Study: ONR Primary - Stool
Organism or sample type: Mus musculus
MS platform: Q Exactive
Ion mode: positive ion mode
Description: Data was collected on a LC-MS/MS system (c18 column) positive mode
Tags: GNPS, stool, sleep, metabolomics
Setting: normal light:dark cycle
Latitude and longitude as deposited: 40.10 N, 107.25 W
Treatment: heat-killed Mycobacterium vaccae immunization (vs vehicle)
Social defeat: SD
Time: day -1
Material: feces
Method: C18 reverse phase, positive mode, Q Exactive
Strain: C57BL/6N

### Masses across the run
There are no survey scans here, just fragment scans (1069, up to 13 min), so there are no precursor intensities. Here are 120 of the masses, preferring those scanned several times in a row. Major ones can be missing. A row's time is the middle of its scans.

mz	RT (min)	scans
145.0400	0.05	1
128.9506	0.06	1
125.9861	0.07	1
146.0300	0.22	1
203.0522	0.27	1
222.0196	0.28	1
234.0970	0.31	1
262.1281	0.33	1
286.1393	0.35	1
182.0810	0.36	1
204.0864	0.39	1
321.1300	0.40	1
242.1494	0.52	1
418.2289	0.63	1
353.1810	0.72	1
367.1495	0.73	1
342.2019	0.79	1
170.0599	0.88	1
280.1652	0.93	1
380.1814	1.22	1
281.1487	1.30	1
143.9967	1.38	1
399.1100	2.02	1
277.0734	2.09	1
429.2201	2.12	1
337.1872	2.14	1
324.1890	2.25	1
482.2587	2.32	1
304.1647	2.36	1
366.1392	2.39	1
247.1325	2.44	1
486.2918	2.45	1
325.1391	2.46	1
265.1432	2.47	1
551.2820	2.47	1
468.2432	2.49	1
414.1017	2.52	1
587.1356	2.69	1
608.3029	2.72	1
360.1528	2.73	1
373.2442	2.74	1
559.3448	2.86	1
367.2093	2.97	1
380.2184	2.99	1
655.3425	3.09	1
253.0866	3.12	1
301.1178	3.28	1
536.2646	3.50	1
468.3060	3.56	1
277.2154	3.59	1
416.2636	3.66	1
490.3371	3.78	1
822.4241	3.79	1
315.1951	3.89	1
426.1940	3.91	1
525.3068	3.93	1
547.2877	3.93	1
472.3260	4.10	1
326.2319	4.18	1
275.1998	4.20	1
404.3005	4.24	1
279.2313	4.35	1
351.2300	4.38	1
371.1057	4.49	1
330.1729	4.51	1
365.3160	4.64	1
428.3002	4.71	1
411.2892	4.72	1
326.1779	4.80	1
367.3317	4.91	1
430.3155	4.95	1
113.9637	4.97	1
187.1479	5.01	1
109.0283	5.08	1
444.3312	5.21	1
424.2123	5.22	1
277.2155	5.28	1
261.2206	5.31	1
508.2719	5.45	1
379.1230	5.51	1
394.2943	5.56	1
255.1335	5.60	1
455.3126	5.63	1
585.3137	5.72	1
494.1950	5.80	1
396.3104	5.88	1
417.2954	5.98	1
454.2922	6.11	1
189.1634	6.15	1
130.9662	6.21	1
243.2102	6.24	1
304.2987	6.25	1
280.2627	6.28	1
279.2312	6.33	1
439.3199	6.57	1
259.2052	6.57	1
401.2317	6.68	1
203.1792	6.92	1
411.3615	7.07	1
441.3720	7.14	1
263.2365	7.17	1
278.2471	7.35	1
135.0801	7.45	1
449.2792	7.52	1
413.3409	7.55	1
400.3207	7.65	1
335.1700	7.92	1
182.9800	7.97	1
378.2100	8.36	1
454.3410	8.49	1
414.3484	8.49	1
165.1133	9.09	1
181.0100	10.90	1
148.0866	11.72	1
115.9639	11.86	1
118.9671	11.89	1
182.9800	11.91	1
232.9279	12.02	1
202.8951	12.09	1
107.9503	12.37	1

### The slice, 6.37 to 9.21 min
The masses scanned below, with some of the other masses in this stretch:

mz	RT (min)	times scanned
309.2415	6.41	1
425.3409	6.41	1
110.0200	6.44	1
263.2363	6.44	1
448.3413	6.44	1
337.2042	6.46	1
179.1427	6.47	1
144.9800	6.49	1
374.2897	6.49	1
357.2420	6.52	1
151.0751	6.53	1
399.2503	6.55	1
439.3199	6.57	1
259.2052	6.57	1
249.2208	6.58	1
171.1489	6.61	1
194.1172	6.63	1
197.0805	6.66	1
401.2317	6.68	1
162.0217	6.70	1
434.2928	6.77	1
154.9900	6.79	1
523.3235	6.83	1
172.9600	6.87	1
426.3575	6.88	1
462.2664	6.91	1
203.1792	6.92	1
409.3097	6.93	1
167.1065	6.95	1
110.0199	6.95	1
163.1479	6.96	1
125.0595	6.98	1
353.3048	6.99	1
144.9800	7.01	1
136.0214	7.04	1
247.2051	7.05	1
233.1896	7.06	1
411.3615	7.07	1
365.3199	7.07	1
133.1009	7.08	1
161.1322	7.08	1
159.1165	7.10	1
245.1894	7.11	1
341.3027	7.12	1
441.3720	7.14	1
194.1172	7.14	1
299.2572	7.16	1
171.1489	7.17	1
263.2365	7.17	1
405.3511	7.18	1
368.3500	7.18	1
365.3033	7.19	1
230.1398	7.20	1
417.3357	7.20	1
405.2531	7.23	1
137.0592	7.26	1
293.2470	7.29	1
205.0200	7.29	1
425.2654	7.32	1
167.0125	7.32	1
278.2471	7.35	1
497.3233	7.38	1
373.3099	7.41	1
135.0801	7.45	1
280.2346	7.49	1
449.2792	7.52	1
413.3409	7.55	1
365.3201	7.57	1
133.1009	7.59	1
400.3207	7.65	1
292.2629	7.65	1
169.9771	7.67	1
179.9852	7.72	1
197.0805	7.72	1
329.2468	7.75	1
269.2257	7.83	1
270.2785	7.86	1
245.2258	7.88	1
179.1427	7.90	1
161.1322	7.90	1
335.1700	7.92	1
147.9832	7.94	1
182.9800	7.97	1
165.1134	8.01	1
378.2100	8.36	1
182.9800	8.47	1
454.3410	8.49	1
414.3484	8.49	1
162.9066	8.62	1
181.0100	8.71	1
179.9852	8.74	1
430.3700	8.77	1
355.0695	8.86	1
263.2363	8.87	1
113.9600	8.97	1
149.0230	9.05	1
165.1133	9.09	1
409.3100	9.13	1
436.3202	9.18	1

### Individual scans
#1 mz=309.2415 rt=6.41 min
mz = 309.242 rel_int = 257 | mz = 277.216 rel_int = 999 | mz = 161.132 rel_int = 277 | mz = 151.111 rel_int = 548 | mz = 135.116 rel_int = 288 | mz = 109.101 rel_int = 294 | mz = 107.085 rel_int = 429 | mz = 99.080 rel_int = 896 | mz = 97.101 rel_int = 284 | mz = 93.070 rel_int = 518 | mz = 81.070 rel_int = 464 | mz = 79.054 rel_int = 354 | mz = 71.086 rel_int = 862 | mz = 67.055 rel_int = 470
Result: Likely the lipid FA 18:3;O methyl ester (C19H32O3, [M+H]+). (p = 0.73).
Peaks:
67.055 C5H7+
71.086 C5H11+
79.054 C6H7+
81.070 C6H9+
93.070 C7H9+
97.101 C7H13+
99.080 C6H11O+
107.085 C8H11+
109.101 C8H13+
135.116 C10H15+
151.111 C10H15O+
161.132 C12H17+
277.216 C18H29O2+ (loss of CH4O)
309.242 C19H33O3+ (precursor)

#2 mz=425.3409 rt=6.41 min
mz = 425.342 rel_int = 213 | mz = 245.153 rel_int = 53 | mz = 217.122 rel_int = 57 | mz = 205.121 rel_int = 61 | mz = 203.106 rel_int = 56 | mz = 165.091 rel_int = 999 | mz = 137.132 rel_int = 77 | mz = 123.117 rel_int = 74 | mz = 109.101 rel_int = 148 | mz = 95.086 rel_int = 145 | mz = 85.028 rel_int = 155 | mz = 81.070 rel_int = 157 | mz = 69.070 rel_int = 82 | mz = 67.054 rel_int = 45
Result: Tentatively alpha-Tocotrienol, CC(C)=CCCC(C)=CCCC(C)=CCCC1(C)CCc2c(C)c(O)c(C)c(C)c2O1 (C29H44O2, [M+H]+). (p = 0.63). Likely class: Prenol lipids.
Candidates for C29H44O2 [M+H]+, with the chance of each:
0.63 alpha-Tocotrienol, CC(C)=CCCC(C)=CCCC(C)=CCCC1(C)CCc2c(C)c(O)c(C)c(C)c2O1
0.03 C=CC(=C(C)CCC=C(C)CCCC(C)C)C1(C)CCc2c(C)c(O)c(C)c(C)c2O1
0.34 something else
Peaks:
67.054 C5H7+
69.070 C5H9+
81.070 C6H9+
85.028 C4H5O2+
95.086 C7H11+
109.101 C8H13+
123.117 C9H15+
137.132 C10H17+
165.091 C10H13O2+
203.106 C13H15O2+
205.121 C13H17O2+
217.122 C14H17O2+
245.153 C16H21O2+
425.342 C29H45O2+ (precursor)

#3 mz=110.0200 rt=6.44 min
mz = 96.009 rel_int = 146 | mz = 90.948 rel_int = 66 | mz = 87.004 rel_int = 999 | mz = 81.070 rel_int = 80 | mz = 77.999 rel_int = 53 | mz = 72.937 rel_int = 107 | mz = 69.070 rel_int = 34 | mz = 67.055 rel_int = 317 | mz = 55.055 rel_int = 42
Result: No annotation.

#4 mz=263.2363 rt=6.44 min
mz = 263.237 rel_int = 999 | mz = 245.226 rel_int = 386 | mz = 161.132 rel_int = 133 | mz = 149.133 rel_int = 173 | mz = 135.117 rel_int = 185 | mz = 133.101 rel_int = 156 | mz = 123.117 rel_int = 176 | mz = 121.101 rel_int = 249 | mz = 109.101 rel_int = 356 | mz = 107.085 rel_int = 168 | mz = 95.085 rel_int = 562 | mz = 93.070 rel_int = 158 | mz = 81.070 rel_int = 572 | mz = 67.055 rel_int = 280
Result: Composition C18H31O+; not identified further. (p = 1.00). Likely class: Fatty Acyls.
Peaks:
67.055 C5H7+
81.070 C6H9+
93.070 C7H9+
95.085 C7H11+
107.085 C8H11+
109.101 C8H13+
121.101 C9H13+
123.117 C9H15+
133.101 C10H13+
135.117 C10H15+
149.133 C11H17+
161.132 C12H17+
245.226 C18H29+ (loss of H2O)
263.237 C18H31O+ (precursor)

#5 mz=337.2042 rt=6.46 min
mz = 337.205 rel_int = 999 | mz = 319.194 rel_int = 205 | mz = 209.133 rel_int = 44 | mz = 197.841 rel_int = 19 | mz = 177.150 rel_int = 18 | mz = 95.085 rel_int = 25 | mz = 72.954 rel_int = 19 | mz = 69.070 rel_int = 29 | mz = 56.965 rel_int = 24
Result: Mass differences fit H2O to 319.194. Small ions: 95.085 C7H11+, 69.070 C5H9+.

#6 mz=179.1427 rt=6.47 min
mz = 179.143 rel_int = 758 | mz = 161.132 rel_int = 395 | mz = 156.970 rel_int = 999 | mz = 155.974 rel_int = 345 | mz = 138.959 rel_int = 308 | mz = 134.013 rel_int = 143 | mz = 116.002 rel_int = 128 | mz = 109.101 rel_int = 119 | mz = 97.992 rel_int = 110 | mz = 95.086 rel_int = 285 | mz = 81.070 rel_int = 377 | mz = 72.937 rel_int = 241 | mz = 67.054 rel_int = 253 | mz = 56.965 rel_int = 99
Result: Ion C12H19O+, likely [M+H]+ of C12H18O; structure open.

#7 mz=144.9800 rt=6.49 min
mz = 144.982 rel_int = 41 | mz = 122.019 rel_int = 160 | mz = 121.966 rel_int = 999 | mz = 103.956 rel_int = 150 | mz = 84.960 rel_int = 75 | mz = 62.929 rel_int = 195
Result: Likely inorganic or metal-containing ion. (p = 0.80)

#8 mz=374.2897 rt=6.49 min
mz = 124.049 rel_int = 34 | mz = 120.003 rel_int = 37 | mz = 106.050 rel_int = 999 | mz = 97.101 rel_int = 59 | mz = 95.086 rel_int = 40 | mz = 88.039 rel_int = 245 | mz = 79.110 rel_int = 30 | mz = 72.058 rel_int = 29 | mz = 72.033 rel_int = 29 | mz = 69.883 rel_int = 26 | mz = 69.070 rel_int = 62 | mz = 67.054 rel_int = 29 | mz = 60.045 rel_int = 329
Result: Ion C20H40NO5+, likely [M+H]+ of C20H39NO5; structure open. (p = 0.98).
Candidates for C20H39NO5 [M+H]+, with the chance of each:
0.14 CCCCCCCCCCCCCCC(O)CC(=O)NC(CO)C(=O)O (in silico)
0.86 something else
Peaks:
60.045 C2H6NO+
69.070 C5H9+
88.039 C3H6NO2+
97.101 C7H13+
106.050 C3H8NO3+

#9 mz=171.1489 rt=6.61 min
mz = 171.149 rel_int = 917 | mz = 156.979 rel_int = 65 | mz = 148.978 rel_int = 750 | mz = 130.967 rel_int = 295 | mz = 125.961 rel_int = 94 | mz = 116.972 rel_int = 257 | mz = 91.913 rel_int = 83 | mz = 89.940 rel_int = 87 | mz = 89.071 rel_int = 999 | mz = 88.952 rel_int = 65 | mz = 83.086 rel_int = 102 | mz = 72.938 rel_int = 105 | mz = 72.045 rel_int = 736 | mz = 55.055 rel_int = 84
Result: Tentatively 3-Cyclohexyl-1,1-dimethylurea, CN(C)C(=O)NC1CCCCC1 or a related isomer (C9H18N2O, [M+H]+). (p = 0.63).
Candidates for C9H18N2O [M+H]+, with the chance of each:
0.46 3-Cyclohexyl-1,1-dimethylurea, CN(C)C(=O)NC1CCCCC1
0.54 something else
Peaks:
55.055 C4H7+
72.045 C3H6NO+ (loss of C6H13N)
83.086 C6H11+ (loss of C3H8N2O)
89.071 C3H9N2O+ (loss of C6H10)
171.149 C9H19N2O+ (precursor)

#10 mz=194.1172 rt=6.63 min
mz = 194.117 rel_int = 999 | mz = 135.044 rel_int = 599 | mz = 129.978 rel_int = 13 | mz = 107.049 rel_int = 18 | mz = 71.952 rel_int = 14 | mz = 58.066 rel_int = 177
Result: Tentatively (4-carboxyphenyl)methyl-trimethylazanium, C[N+](C)(C)Cc1ccc(C(=O)O)cc1 (C11H16NO2, [M]+). (p = 0.58).
Candidates for C11H16NO2 [M]+, with the chance of each:
0.58 (4-carboxyphenyl)methyl-trimethylazanium, C[N+](C)(C)Cc1ccc(C(=O)O)cc1
0.06 (3-carboxyphenyl)methyl-trimethylazanium, C[N+](C)(C)Cc1cccc(C(=O)O)c1
0.36 something else
Peaks:
58.066 C3H8N+
135.044 C8H7O2+ (loss of C3H9N)
194.117 C11H16NO2+ (precursor)

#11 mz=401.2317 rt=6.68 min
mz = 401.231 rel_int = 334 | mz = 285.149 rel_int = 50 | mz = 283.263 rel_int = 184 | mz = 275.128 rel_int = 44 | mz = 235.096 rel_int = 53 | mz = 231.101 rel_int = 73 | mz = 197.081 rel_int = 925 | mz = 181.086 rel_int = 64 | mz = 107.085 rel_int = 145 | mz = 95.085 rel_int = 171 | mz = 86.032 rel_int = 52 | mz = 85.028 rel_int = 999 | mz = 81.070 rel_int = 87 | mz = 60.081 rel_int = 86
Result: Composition C24H33O5+; not identified further. This scan alone may not settle the call. (p = 0.97).
Peaks:
81.070 C6H9+
85.028 C4H5O2+
95.085 C7H11+
107.085 C8H11+
181.086 C10H13O3+
197.081 C10H13O4+
231.101 C14H15O3+
235.096 C13H15O4+
275.128 C16H19O4+
285.149 C18H21O3+
401.231 C24H33O5+ (precursor)

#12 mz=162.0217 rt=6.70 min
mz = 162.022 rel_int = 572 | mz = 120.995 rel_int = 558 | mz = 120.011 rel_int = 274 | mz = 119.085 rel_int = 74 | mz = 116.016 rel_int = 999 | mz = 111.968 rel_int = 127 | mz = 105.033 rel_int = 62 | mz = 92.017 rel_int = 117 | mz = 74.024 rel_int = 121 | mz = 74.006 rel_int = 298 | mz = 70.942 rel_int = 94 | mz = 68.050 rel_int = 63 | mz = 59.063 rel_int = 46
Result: Composition C5H8NO3S+; not identified further. (p = 1.00). Likely class: Carboxylic acids and derivatives.
Peaks:
68.050 C4H6N+ (loss of CH2O3S)
74.006 C2H4NS+ (loss of C3H4O3)
74.024 C2H4NO2+ (loss of C3H4OS)
92.017 C2H6NOS+ (loss of C3H2O2)
116.016 C4H6NOS+ (loss of CH2O2)
120.011 C3H6NO2S+ (loss of C2H2O)
120.995 C3H5O3S+ (loss of C2H3N)
162.022 C5H8NO3S+ (precursor)

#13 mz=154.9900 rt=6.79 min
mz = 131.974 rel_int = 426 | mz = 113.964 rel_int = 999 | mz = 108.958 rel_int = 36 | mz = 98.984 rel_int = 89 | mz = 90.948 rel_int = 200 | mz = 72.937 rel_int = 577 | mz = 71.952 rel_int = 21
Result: Likely inorganic or metal-containing ion. (p = 0.80)

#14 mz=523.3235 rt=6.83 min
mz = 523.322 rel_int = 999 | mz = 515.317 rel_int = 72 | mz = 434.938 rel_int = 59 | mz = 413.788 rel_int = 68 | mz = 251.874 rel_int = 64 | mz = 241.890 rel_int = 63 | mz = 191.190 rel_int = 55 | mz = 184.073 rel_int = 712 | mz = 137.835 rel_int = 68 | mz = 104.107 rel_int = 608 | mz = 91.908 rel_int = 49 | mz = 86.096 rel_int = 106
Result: Small ions: 104.107 C5H14NO+, 86.096 C5H12N+. Often a marker: 104.107 (choline); isomers are possible.

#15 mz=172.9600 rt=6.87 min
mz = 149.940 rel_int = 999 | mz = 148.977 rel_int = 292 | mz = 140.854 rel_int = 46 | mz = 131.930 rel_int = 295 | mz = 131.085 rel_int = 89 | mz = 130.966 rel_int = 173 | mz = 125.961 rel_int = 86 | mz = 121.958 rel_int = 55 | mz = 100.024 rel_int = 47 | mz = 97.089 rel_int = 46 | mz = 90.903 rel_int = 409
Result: Likely inorganic or metal-containing ion. (p = 0.80)

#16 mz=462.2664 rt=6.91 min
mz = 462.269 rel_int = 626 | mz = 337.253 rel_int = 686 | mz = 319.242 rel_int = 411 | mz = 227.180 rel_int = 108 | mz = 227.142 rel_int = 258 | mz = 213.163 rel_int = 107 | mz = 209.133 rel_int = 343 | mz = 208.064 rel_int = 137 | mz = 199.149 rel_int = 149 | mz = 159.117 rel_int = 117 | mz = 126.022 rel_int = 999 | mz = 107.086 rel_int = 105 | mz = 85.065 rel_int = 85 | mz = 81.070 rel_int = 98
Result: Ion formula probably C26H40NO4S+. (p = 0.64).
Peaks:
81.070 C6H9+
85.065 C5H9O+
107.086 C8H11+
126.022 C2H8NO3S+
159.117 C12H15+
199.149 C15H19+
208.064 C7H14NO4S+
209.133 C16H17+
213.163 C16H21+
227.142 C16H19O+
227.180 C17H23+
319.242 C24H31+
337.253 C24H33O+
462.269 C26H40NO4S+ (precursor)

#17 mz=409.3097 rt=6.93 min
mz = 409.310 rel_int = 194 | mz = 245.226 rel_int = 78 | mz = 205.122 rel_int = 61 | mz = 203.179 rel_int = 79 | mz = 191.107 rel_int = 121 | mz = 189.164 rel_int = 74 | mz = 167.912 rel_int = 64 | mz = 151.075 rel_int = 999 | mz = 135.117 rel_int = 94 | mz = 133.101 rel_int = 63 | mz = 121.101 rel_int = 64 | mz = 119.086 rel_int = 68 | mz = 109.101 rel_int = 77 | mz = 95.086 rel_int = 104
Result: Ion formula probably C28H41O2+. This scan alone may not settle the call. (p = 0.79).
Candidates for C28H40O2 [M+H]+, with the chance of each:
0.06 CCOc1cc(C(C)CCCCCCCc2ccccc2)cc(OCC)c1C1CC1
0.03 2-[(E)-2-(2,5-dihexylphenyl)ethenyl]-1,4-dimethoxybenzene, CCCCCCc1ccc(CCCCCC)c(C=Cc2cc(OC)ccc2OC)c1
0.03 CC=CC1CCC(C2CC=C(COc3ccc(OCC4CC4)c(C)c3C)CC2)CC1
0.88 something else
Peaks:
95.086 C7H11+
109.101 C8H13+
119.086 C9H11+
121.101 C9H13+
133.101 C10H13+
135.117 C10H15+
151.075 C9H11O2+
189.164 C14H21+
191.107 C12H15O2+
203.179 C15H23+
205.122 C13H17O2+
245.226 C18H29+
409.310 C28H41O2+ (precursor)

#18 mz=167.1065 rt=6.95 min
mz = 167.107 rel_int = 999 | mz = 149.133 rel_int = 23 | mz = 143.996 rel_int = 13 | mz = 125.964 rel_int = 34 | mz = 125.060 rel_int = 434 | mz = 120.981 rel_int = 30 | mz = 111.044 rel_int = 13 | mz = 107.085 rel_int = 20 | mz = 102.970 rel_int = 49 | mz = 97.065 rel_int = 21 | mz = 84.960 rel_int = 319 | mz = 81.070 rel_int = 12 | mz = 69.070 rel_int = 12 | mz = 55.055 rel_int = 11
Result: Ion C10H15O2+, likely [M+H]+ of C10H14O2; structure open. (p = 0.84).
Peaks:
97.065 C6H9O+ (loss of C4H6O)
107.085 C8H11+ (loss of C2H4O2)
125.060 C7H9O2+ (loss of C3H6)
167.107 C10H15O2+ (precursor)

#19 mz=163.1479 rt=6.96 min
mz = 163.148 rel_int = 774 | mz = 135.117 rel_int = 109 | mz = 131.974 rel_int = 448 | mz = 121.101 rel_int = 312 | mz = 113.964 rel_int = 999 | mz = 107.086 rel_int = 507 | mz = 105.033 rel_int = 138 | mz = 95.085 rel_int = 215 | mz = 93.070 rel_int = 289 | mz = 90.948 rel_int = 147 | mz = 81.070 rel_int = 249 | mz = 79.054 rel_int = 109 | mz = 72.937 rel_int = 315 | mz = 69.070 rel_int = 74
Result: Composition C12H19+; not identified further. This scan alone may not settle the call.

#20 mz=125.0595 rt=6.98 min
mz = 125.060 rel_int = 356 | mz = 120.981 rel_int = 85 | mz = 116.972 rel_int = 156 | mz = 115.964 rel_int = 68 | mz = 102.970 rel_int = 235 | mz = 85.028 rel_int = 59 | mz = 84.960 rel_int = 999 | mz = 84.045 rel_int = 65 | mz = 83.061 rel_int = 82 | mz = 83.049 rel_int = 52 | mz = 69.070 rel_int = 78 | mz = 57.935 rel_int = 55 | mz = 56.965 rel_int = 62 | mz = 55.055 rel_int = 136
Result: Composition C7H9O2+; not identified further. This scan alone may not settle the call.

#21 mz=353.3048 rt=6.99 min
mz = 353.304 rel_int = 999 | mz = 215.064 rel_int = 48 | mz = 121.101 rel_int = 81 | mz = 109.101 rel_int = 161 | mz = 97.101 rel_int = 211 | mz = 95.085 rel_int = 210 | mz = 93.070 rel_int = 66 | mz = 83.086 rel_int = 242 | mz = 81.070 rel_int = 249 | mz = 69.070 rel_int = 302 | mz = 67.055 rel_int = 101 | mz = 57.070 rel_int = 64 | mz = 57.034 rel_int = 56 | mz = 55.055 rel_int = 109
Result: Composition C22H41O3+; not identified further. (p = 1.00).
Peaks:
55.055 C4H7+
57.034 C3H5O+
57.070 C4H9+
67.055 C5H7+
69.070 C5H9+
81.070 C6H9+
83.086 C6H11+
93.070 C7H9+
95.085 C7H11+
97.101 C7H13+
109.101 C8H13+
121.101 C9H13+
353.304 C22H41O3+ (precursor)

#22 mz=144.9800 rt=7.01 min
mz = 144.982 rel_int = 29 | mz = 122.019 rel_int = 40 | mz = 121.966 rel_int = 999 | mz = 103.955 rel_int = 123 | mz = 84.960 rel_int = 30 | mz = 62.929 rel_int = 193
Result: Likely inorganic or metal-containing ion. This scan alone may not settle the call. (p = 0.78)

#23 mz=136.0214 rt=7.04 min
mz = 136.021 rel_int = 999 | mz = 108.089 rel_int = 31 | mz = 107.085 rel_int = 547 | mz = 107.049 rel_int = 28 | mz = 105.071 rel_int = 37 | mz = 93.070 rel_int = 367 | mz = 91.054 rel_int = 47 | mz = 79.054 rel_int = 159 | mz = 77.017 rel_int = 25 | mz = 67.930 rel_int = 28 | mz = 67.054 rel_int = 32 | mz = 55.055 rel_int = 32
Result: No annotation.

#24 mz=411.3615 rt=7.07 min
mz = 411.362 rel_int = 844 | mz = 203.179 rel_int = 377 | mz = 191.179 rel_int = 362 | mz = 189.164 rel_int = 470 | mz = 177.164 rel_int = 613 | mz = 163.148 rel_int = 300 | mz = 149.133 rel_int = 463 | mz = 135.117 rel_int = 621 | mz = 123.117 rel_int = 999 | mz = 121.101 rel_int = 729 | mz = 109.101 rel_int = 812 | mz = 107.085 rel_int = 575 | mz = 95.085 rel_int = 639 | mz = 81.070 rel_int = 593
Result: Level 3: related to the [M+H-H2O]+ ion of Katonic acid methyl ester, COC(=O)C1(C)CCC2(C)CCC3(C)C(=CCC4C5(C)CCC(O)C(C)(C)C5CCC43C)C2C1, with -C2H2O (-42.0106 Da). 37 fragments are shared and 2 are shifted. Ion formula C29H47O+.
Peaks:
81.070 C6H9+
95.085 C7H11+
107.085 C8H11+
109.101 C8H13+
121.101 C9H13+
123.117 C9H15+
135.117 C10H15+
149.133 C11H17+
163.148 C12H19+
177.164 C13H21+
189.164 C14H21+
191.179 C14H23+
203.179 C15H23+
411.362 C29H47O+ (precursor)

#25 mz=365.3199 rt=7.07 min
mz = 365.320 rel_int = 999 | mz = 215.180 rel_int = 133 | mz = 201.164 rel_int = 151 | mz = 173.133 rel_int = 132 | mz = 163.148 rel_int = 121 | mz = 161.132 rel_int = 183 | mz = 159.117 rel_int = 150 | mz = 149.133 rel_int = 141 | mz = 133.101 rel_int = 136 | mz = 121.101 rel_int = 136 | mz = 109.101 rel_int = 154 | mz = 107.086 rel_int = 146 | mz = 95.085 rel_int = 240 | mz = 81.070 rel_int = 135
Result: Ion formula probably C27H41+. (p = 0.88).
Peaks:
81.070 C6H9+
95.085 C7H11+
107.086 C8H11+
109.101 C8H13+
121.101 C9H13+
133.101 C10H13+
149.133 C11H17+
159.117 C12H15+
161.132 C12H17+
163.148 C12H19+
173.133 C13H17+
201.164 C15H21+
215.180 C16H23+
365.320 C27H41+ (precursor)

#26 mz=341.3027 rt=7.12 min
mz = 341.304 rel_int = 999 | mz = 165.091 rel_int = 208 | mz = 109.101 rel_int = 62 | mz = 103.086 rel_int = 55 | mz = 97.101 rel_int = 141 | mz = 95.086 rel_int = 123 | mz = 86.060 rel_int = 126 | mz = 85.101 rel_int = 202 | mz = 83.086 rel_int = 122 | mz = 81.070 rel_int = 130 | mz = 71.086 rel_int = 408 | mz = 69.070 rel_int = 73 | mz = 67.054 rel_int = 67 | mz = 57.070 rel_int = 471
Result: Likely the lipid MG 18:0 (C21H42O4, [M+H-H2O]+). (p = 0.79).
Peaks:
57.070 C4H9+
67.054 C5H7+
69.070 C5H9+
71.086 C5H11+
81.070 C6H9+
83.086 C6H11+
85.101 C6H13+
95.086 C7H11+
97.101 C7H13+
109.101 C8H13+
341.304 C21H41O3+ (precursor)

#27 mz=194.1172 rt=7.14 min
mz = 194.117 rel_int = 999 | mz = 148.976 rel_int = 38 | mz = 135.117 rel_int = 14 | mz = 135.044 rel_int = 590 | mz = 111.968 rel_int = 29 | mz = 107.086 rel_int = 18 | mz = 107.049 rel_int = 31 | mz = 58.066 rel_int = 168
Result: Tentatively (4-carboxyphenyl)methyl-trimethylazanium, C[N+](C)(C)Cc1ccc(C(=O)O)cc1 (C11H16NO2, [M]+). (p = 0.57).
Candidates for C11H16NO2 [M]+, with the chance of each:
0.57 (4-carboxyphenyl)methyl-trimethylazanium, C[N+](C)(C)Cc1ccc(C(=O)O)cc1
0.06 (3-carboxyphenyl)methyl-trimethylazanium, C[N+](C)(C)Cc1cccc(C(=O)O)c1
0.37 something else
Peaks:
58.066 C3H8N+
107.049 C7H7O+ (loss of C4H9NO)
135.044 C8H7O2+ (loss of C3H9N)
194.117 C11H16NO2+ (precursor)

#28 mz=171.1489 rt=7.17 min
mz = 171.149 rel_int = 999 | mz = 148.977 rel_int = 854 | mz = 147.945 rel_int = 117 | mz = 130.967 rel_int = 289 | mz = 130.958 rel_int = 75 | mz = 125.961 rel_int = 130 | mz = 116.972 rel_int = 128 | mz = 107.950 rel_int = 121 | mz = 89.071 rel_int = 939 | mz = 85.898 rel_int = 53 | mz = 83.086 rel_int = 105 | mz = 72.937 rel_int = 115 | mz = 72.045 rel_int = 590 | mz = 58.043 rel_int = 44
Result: Tentatively 3-Cyclohexyl-1,1-dimethylurea, CN(C)C(=O)NC1CCCCC1 or a related isomer (C9H18N2O, [M+H]+).

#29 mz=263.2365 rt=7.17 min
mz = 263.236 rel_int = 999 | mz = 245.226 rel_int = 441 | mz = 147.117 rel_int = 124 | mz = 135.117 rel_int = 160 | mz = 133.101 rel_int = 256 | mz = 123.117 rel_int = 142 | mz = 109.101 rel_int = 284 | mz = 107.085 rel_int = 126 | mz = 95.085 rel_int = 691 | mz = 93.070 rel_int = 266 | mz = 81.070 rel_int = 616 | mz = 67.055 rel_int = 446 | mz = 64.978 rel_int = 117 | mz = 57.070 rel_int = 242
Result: Composition C18H31O+; not identified further. (p = 1.00). Likely class: Fatty Acyls.
Peaks:
57.070 C4H9+
67.055 C5H7+
81.070 C6H9+
93.070 C7H9+
95.085 C7H11+
107.085 C8H11+
109.101 C8H13+
123.117 C9H15+
133.101 C10H13+
135.117 C10H15+
147.117 C11H15+
245.226 C18H29+ (loss of H2O)
263.236 C18H31O+ (precursor)

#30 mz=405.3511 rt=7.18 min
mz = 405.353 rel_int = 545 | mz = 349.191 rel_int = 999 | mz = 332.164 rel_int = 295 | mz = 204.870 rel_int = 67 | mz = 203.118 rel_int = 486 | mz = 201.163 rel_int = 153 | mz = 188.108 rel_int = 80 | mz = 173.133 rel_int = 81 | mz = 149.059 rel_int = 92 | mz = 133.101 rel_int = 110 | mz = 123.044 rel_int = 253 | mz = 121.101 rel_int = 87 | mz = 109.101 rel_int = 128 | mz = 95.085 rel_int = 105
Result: Composition C30H45+; not identified further. This scan alone may not settle the call. Some main peaks are unassigned, so the spectrum may be mixed.

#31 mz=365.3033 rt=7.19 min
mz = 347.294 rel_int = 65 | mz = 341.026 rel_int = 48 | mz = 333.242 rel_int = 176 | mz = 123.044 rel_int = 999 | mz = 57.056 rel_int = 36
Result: Ion C23H41O3+, likely [M+H]+ of C23H40O3; structure open. (p = 0.97).
Candidates for C23H40O3 [M+H]+, with the chance of each:
0.11 5-[(2R)-2-hydroxyheptadecyl]benzene-1,3-diol, CCCCCCCCCCCCCCCC(O)Cc1cc(O)cc(O)c1
0.06 [3,4-bis(2-ethylhexoxy)phenyl]methanol, CCCCC(CC)COc1ccc(CO)cc1OCC(CC)CCCC
0.03 (3,4-dioctoxyphenyl)methanol, CCCCCCCCOc1ccc(CO)cc1OCCCCCCCC
0.80 something else
Peaks:
123.044 C7H7O2+
347.294 C23H39O2+ (loss of H2O)

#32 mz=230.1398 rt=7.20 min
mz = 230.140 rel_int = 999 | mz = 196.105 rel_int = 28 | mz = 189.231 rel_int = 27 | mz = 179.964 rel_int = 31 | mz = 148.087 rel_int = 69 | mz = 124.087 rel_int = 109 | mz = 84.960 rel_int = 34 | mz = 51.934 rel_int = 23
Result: Ion formula probably C12H16N5+. This scan alone may not settle the call. (p = 0.86).
Peaks:
124.087 C6H10N3+
148.087 C8H10N3+ (loss of C4H6N2)
230.140 C12H16N5+ (precursor)

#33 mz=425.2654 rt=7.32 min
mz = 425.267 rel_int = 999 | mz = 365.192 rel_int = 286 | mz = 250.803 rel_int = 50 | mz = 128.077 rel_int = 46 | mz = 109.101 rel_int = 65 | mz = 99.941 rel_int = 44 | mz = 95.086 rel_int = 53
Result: Small ions: 109.101 C8H13+, 95.086 C7H11+.

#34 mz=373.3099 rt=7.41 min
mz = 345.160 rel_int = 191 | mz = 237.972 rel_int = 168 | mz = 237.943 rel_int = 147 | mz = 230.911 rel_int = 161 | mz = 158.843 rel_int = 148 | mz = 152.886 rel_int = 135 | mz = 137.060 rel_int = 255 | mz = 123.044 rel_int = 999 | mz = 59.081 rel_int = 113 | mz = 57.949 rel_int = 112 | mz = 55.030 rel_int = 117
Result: Ion formula probably C25H41O2+. This scan alone may not settle the call.

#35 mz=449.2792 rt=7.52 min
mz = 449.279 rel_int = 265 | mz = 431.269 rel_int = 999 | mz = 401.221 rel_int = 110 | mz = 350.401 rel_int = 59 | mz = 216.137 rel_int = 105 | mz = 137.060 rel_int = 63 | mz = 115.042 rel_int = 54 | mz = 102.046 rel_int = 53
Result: Composition C28H37N2O3+; not identified further. (p = 1.00).
Peaks:
137.060 C8H9O2+
216.137 C14H18NO+
401.221 C26H29N2O2+
431.269 C28H35N2O2+ (loss of H2O)
449.279 C28H37N2O3+ (precursor)

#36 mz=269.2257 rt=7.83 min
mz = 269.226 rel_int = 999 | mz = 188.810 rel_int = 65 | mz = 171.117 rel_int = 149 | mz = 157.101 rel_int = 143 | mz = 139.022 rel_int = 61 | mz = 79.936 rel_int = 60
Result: Composition C20H29+; not identified further. (p = 0.92).
Peaks:
157.101 C12H13+
171.117 C13H15+ (loss of C7H14)
269.226 C20H29+ (precursor)

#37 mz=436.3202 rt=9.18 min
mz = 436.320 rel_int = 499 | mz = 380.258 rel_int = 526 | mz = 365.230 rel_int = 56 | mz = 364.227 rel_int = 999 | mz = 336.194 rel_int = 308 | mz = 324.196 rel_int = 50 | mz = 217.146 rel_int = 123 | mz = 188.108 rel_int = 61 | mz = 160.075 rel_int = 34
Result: C29H42NO2+ fits the precursor's mass; [M+H]+ of C29H41NO2. Structure not assigned.
Peaks:
188.108 C12H14NO+
217.146 C14H19NO+•
324.196 C21H26NO2+
336.194 C22H26NO2+
364.227 C24H30NO2+ (loss of C5H12)
380.258 C25H34NO2+ (loss of C4H8)
436.320 C29H42NO2+ (precursor)

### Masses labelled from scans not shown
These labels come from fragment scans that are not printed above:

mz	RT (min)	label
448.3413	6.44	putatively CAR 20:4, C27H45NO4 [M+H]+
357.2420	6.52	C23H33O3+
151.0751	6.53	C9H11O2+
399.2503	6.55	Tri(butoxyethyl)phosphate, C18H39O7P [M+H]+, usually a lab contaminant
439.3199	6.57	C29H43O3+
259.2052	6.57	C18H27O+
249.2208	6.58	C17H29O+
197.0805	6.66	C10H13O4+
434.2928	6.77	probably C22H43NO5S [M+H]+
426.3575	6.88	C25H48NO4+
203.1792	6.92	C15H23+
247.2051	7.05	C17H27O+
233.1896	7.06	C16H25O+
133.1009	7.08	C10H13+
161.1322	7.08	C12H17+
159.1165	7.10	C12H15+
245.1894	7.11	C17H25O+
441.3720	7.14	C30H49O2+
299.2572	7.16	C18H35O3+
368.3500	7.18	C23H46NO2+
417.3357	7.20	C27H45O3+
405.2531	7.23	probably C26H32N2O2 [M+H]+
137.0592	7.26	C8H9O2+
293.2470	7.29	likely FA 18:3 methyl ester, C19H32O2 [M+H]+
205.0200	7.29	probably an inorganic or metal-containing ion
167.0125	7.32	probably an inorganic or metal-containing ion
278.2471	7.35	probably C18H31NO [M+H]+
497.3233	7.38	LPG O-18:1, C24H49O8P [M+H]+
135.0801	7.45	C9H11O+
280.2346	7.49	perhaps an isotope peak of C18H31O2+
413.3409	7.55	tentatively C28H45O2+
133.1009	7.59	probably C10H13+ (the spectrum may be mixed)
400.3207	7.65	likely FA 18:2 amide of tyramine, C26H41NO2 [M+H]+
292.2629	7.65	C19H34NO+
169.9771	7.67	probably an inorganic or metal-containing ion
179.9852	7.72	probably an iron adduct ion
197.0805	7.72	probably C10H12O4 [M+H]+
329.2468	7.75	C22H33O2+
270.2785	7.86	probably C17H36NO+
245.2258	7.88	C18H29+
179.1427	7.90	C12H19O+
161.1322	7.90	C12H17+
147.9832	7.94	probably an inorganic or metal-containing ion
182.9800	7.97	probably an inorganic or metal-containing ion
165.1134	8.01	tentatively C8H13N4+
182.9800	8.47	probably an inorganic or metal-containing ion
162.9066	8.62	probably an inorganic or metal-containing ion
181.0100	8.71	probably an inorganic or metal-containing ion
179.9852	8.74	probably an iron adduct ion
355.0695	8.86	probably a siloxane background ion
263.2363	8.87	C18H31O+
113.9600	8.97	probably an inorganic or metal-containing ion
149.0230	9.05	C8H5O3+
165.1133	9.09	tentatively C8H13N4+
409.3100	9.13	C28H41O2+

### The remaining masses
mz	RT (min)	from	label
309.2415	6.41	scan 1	likely FA 18:3;O methyl ester, C19H32O3 [M+H]+
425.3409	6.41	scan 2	tentatively alpha-Tocotrienol, C29H44O2 [M+H]+
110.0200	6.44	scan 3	unlabelled
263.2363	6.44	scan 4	C18H31O+
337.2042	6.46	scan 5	unlabelled
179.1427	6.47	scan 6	probably C12H18O [M+H]+
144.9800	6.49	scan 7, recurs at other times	probably an inorganic or metal-containing ion (perhaps background, or a peak's tail)
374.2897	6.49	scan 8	probably C20H39NO5 [M+H]+
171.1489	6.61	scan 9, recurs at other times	tentatively 3-Cyclohexyl-1,1-dimethylurea or an isomer, C9H18N2O [M+H]+ (perhaps background, or a peak's tail)
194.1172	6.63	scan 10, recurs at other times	tentatively (4-carboxyphenyl)methyl-trimethylazanium, C11H16NO2 [M]+, usually a lab contaminant (perhaps background, or a peak's tail)
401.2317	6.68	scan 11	probably C24H33O5+
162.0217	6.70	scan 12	C5H8NO3S+
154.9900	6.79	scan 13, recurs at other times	probably an inorganic or metal-containing ion (perhaps background, or a peak's tail)
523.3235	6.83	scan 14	unlabelled
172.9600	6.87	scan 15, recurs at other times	probably an inorganic or metal-containing ion (perhaps background, or a peak's tail)
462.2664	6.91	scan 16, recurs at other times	tentatively C26H40NO4S+ (perhaps background, or a peak's tail)
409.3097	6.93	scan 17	tentatively C28H41O2+
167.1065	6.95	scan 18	probably C10H14O2 [M+H]+
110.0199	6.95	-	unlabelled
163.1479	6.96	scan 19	probably C12H19+
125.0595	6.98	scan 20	probably C7H9O2+
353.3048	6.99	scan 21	C22H41O3+
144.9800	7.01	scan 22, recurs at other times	probably an inorganic or metal-containing ion (perhaps background, or a peak's tail)
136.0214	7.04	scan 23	unlabelled
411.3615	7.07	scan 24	C29H47O+
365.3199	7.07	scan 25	tentatively C27H41+
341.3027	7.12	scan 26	likely MG 18:0, C21H42O4 [M+H-H2O]+
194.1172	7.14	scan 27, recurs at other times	tentatively (4-carboxyphenyl)methyl-trimethylazanium, C11H16NO2 [M]+, usually a lab contaminant (perhaps background, or a peak's tail)
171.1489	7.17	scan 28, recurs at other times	tentatively 3-Cyclohexyl-1,1-dimethylurea or an isomer, C9H18N2O [M+H]+ (perhaps background, or a peak's tail)
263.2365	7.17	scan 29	C18H31O+
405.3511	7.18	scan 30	probably C30H45+ (the spectrum may be mixed)
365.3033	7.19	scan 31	probably C23H40O3 [M+H]+
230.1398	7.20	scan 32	tentatively C12H16N5+
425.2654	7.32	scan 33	unlabelled
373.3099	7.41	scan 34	tentatively C25H41O2+
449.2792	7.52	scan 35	C28H37N2O3+
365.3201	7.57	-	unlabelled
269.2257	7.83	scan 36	C20H29+
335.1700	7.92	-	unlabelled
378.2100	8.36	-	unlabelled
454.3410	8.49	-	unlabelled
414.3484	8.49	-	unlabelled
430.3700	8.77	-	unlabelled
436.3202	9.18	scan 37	probably C29H41NO2 [M+H]+